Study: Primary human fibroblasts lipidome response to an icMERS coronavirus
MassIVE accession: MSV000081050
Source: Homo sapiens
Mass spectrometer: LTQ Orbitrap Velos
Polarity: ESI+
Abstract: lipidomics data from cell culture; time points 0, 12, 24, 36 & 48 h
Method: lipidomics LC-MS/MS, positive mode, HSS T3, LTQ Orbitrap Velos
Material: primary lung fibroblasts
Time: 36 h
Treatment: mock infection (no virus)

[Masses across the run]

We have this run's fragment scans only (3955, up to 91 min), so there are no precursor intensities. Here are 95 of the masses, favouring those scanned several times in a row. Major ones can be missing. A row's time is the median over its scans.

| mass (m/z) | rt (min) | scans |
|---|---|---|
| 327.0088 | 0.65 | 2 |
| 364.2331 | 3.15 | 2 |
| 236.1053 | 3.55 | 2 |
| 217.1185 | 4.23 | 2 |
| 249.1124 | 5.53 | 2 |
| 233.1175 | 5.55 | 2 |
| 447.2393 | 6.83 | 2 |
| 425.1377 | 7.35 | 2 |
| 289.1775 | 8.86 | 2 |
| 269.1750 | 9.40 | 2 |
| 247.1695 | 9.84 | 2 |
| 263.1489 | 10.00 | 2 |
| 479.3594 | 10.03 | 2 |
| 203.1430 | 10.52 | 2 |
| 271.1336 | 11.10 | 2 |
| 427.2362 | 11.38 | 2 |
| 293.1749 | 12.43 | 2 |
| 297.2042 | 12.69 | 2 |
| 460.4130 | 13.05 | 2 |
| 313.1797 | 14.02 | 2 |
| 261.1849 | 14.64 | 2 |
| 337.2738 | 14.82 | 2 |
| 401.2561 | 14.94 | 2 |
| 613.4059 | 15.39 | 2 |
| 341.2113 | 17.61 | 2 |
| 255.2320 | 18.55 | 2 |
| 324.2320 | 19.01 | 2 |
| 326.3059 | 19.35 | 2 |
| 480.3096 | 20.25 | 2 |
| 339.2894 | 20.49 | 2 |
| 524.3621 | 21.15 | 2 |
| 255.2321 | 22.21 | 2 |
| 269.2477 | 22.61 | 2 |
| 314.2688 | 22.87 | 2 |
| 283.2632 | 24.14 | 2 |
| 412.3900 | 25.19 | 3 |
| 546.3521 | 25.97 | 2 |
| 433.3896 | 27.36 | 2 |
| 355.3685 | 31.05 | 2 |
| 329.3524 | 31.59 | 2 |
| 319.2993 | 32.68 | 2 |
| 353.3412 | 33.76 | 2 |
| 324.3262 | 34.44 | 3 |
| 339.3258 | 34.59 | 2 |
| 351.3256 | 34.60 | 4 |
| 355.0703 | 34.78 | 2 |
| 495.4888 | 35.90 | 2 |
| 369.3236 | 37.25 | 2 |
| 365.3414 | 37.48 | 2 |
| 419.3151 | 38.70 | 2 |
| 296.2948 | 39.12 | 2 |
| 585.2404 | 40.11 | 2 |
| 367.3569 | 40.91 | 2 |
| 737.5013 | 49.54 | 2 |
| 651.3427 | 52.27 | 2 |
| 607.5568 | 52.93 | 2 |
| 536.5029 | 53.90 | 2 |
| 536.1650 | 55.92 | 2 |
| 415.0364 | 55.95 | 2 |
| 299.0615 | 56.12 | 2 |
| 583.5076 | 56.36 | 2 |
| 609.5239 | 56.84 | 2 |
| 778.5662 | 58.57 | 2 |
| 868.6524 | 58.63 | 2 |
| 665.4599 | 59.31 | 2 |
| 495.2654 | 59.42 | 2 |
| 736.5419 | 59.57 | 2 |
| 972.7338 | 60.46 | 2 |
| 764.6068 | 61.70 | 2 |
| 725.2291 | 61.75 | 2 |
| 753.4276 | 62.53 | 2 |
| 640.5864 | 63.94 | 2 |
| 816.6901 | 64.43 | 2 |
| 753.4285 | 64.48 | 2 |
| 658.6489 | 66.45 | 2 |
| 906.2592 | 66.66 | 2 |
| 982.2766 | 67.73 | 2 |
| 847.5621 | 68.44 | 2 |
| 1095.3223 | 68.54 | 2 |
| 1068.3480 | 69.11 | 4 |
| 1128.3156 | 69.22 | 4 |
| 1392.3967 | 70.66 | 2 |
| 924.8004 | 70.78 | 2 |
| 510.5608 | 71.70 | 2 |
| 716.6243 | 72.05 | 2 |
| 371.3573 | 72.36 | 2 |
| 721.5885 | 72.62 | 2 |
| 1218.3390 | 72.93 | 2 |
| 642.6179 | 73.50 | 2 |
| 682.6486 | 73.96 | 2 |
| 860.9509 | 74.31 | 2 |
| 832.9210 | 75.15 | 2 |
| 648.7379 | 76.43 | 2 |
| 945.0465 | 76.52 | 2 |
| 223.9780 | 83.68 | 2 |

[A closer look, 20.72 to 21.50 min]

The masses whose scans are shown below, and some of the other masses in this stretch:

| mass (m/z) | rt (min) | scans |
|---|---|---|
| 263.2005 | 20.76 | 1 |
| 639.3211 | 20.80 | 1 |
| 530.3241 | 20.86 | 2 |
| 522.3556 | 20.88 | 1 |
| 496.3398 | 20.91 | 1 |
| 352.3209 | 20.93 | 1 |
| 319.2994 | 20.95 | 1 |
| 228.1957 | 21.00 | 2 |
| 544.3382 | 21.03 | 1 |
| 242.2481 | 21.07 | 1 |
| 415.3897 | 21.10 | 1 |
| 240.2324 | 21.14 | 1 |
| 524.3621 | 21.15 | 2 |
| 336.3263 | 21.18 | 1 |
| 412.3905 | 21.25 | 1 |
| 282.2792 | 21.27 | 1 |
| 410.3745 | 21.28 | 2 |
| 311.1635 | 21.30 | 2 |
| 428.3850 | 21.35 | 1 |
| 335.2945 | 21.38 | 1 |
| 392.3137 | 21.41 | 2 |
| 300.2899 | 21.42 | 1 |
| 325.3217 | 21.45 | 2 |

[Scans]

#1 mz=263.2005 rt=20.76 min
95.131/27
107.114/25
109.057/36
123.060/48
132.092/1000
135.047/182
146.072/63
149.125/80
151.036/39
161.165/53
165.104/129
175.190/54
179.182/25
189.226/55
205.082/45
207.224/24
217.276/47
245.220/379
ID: The ion is C17H27O2+. This scan alone may not settle the call.

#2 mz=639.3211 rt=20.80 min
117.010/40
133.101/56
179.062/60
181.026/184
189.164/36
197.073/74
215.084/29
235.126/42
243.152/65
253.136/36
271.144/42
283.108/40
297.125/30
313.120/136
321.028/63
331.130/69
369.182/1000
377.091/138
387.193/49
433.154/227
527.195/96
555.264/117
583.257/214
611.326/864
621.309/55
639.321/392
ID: Precursor loses CO to 611.326, C4H8 to 583.257. Low-mass fragments fit 133.101 C10H13+.

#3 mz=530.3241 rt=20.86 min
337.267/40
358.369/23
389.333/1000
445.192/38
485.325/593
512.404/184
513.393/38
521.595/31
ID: Likely formula C27H48NO7P ([M+H]+, ion C27H49NO7P+). Confidence 0.90. Class: Glycerophospholipids. This scan alone may not settle the call.
Fragment ions: m/z 485.325 C26H48NO5P+•

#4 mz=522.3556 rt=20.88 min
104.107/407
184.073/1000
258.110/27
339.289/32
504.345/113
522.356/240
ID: Level 3: LPC 18:1 | C26H52NO7P | [M+H]+.
Fragment ions: m/z 522.356 C26H53NO7P+ precursor; m/z 504.345 C26H51NO6P+ (loss of H2O); m/z 184.073 C5H15NO4P+; m/z 104.107 C5H14NO+

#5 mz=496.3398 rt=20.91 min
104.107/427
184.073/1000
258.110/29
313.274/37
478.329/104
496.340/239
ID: LPC 16:0, C24H50NO7P, [M+H]+; lysophosphatidylcholine by its class-specific fragments. The spectrum gives chain length, not branching or attachment site.
Fragment ions: m/z 496.340 C24H51NO7P+ precursor; m/z 478.329 C24H49NO6P+ (loss of H2O); m/z 184.073 C5H15NO4P+; m/z 104.107 C5H14NO+

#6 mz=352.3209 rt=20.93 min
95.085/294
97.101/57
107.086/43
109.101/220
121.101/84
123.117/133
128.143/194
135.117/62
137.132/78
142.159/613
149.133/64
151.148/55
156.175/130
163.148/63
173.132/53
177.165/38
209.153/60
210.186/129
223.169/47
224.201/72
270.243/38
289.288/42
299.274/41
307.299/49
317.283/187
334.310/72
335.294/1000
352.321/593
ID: The ion is C22H42NO2+. Confidence 0.95.
Fragment ions: m/z 352.321 C22H42NO2+ precursor; m/z 335.294 C22H39O2+ (loss of NH3); m/z 334.310 C22H40NO+ (loss of H2O); m/z 317.283 C22H37O+ (loss of H2O + NH3); m/z 307.299 C21H39O+ (loss of CH3NO); m/z 299.274 C22H35+ (loss of 2 H2O + NH3); m/z 289.288 C21H37+ (loss of CH5NO2); m/z 224.201 C14H26NO+; m/z 223.169 C14H23O2+; m/z 210.186 C13H24NO+; m/z 209.153 C13H21O2+; m/z 173.132 C13H17+; m/z 163.148 C12H19+; m/z 156.175 C10H22N+; m/z 151.148 C11H19+; m/z 149.133 C11H17+; m/z 142.159 C9H20N+; m/z 137.132 C10H17+; m/z 135.117 C10H15+; m/z 128.143 C8H18N+; m/z 123.117 C9H15+; m/z 121.101 C9H13+; m/z 109.101 C8H13+; m/z 107.086 C8H11+; m/z 97.101 C7H13+; m/z 95.085 C7H11+

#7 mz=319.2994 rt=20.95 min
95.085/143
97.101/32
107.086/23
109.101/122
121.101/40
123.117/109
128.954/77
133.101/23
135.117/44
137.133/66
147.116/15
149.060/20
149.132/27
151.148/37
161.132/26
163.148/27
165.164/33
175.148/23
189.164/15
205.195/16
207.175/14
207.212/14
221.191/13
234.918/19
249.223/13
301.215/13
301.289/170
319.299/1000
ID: The ion is C22H39O+. Confidence 1.00.
Fragment ions: m/z 319.299 C22H39O+ precursor; m/z 301.289 C22H37+ (loss of H2O); m/z 205.195 C15H25+; m/z 189.164 C14H21+; m/z 175.148 C13H19+; m/z 165.164 C12H21+; m/z 163.148 C12H19+; m/z 161.132 C12H17+; m/z 151.148 C11H19+; m/z 149.132 C11H17+; m/z 147.116 C11H15+; m/z 137.133 C10H17+; m/z 135.117 C10H15+; m/z 133.101 C10H13+; m/z 123.117 C9H15+; m/z 121.101 C9H13+; m/z 109.101 C8H13+; m/z 107.086 C8H11+; m/z 97.101 C7H13+; m/z 95.085 C7H11+

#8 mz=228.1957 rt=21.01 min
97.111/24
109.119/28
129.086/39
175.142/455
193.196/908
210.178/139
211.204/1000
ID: The ion is C13H26NO2+. This scan alone may not settle the call. Some main peaks are unassigned, so the spectrum may be mixed.

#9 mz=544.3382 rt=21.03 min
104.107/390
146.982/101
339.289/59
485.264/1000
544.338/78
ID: Likely the lipid LPC 20:4 (C28H50NO7P, [M+H]+). Confidence 0.87.
Fragment ions: m/z 544.338 C28H51NO7P+ precursor; m/z 485.264 C25H42O7P+ (loss of C3H9N); m/z 339.289 C21H39O3+; m/z 104.107 C5H14NO+

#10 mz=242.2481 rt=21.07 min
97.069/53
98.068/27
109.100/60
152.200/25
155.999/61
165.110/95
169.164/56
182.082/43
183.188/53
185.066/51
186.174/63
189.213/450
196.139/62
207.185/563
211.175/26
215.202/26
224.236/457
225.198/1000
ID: Tentative composition C15H32NO+. Some main peaks are unassigned, so the spectrum may be mixed.

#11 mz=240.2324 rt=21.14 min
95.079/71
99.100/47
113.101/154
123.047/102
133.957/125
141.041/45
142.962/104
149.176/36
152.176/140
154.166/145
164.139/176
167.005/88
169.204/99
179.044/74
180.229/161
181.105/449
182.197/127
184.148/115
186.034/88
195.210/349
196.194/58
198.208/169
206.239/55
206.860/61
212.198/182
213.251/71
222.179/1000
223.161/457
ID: Precursor loses CH3NO to 195.210.

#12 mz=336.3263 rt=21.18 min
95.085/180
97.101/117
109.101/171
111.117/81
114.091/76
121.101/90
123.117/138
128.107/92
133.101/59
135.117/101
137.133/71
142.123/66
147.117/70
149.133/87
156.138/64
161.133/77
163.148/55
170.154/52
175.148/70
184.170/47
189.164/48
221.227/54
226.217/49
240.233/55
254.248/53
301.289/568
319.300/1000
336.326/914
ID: The ion is C22H42NO+. Confidence 0.99.
Fragment ions: m/z 336.326 C22H42NO+ precursor; m/z 319.300 C22H39O+ (loss of NH3); m/z 301.289 C22H37+ (loss of H2O + NH3); m/z 254.248 C16H32NO+ (loss of C6H10); m/z 240.233 C15H30NO+ (loss of C7H12); m/z 226.217 C14H28NO+; m/z 221.227 C16H29+; m/z 184.170 C11H22NO+; m/z 175.148 C13H19+; m/z 170.154 C10H20NO+; m/z 163.148 C12H19+; m/z 161.133 C12H17+; m/z 156.138 C9H18NO+; m/z 149.133 C11H17+; m/z 147.117 C11H15+; m/z 142.123 C8H16NO+; m/z 137.133 C10H17+; m/z 135.117 C10H15+; m/z 133.101 C10H13+; m/z 128.107 C7H14NO+; m/z 123.117 C9H15+; m/z 121.101 C9H13+; m/z 114.091 C6H12NO+; m/z 111.117 C8H15+; m/z 109.101 C8H13+; m/z 97.101 C7H13+; m/z 95.085 C7H11+

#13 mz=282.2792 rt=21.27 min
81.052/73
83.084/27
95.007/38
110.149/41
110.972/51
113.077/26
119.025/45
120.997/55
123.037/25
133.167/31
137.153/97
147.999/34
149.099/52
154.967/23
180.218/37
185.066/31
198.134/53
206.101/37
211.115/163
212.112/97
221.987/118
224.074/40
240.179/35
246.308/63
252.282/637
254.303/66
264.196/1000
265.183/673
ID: Tentative composition C18H36NO+.

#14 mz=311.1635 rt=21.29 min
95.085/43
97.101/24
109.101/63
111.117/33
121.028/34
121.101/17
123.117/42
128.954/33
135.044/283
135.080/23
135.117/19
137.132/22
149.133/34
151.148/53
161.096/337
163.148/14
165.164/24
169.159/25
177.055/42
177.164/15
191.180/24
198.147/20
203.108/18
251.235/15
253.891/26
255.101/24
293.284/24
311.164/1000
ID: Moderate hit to Avobenzone, COc1ccc(C(=O)CC(=O)c2ccc(C(C)(C)C)cc2)cc1; C20H22O3 as [M+H]+. The formula is firmer than the structure.
Fragment ions: m/z 311.164 C20H23O3+ precursor; m/z 255.101 C16H15O3+ (loss of C4H8); m/z 177.055 C10H9O3+; m/z 161.096 C11H13O+; m/z 149.133 C11H17+; m/z 137.132 C10H17+; m/z 135.117 C10H15+; m/z 135.044 C8H7O2+; m/z 123.117 C9H15+; m/z 121.101 C9H13+; m/z 111.117 C8H15+; m/z 109.101 C8H13+; m/z 97.101 C7H13+; m/z 95.085 C7H11+

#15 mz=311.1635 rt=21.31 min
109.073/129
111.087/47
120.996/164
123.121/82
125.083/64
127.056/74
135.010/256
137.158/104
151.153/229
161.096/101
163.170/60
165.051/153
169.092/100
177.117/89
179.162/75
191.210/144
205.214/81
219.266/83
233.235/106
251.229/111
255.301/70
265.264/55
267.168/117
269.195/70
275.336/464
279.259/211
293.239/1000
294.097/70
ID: The ion is C20H23O3+. This scan alone may not settle the call. Some main peaks are unassigned, so the spectrum may be mixed.

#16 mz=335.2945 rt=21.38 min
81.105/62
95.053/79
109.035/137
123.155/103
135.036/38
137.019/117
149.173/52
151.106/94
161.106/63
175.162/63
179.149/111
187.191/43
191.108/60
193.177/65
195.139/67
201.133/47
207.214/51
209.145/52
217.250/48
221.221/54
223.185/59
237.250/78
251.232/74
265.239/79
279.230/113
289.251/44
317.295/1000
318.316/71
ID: The ion is C22H39O2+. This scan alone may not settle the call. Some main peaks are unassigned, so the spectrum may be mixed.

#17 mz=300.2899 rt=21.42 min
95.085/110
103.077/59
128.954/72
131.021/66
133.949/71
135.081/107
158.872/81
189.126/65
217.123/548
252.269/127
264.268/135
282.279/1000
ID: Likely formula C18H37NO2 ([M+H]+, ion C18H38NO2+). Confidence 0.86.
Fragment ions: m/z 282.279 C18H36NO+ (loss of H2O); m/z 264.268 C18H34N+ (loss of 2 H2O); m/z 252.269 C17H34N+ (loss of CH4O2); m/z 95.085 C7H11+

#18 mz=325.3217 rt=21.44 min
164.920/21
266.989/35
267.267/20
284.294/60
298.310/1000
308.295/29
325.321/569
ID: The ion is C20H41N2O+. Confidence 0.98.
Fragment ions: m/z 325.321 C20H41N2O+ precursor; m/z 298.310 C19H40NO+ (loss of HCN); m/z 284.294 C18H38NO+ (loss of C2H3N)

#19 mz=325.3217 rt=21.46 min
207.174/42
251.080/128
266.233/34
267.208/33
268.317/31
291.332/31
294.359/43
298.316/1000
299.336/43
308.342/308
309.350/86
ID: The ion is C20H41N2O+. This scan alone may not settle the call. Some main peaks are unassigned, so the spectrum may be mixed.

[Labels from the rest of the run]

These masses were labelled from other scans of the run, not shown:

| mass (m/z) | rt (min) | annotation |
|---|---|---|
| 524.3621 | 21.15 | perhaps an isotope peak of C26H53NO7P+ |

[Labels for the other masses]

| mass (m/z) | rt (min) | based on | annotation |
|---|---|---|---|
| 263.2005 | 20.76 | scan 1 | probably C17H27O2+ |
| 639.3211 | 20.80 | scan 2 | unlabelled |
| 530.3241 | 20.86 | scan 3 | probably C27H48NO7P [M+H]+ |
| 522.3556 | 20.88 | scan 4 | LPC 18:1, C26H52NO7P [M+H]+ |
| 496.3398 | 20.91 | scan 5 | LPC 16:0, C24H50NO7P [M+H]+ |
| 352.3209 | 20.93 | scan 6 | C22H42NO2+ |
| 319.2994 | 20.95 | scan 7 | C22H39O+ |
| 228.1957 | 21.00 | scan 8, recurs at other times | probably C13H26NO2+ (the spectrum may be mixed) (perhaps background, or a peak's tail) |
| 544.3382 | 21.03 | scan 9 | likely LPC 20:4, C28H50NO7P [M+H]+ |
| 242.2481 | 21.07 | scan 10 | tentatively C15H32NO+ (the spectrum may be mixed) |
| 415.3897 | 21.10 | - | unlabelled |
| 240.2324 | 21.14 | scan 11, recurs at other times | unlabelled (perhaps background, or a peak's tail) |
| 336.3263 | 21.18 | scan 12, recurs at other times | C22H42NO+ (perhaps background, or a peak's tail) |
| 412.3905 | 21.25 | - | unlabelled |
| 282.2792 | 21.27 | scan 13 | tentatively C18H36NO+ |
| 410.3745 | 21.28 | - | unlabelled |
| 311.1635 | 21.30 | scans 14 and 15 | tentatively Avobenzone or an isomer, C20H22O3 [M+H]+ |
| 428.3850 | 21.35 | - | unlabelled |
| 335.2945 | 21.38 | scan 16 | probably C22H39O2+ (the spectrum may be mixed) |
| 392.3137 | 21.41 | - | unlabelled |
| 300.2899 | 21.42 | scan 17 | probably C18H37NO2 [M+H]+ |
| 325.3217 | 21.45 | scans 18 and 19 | C20H41N2O+ |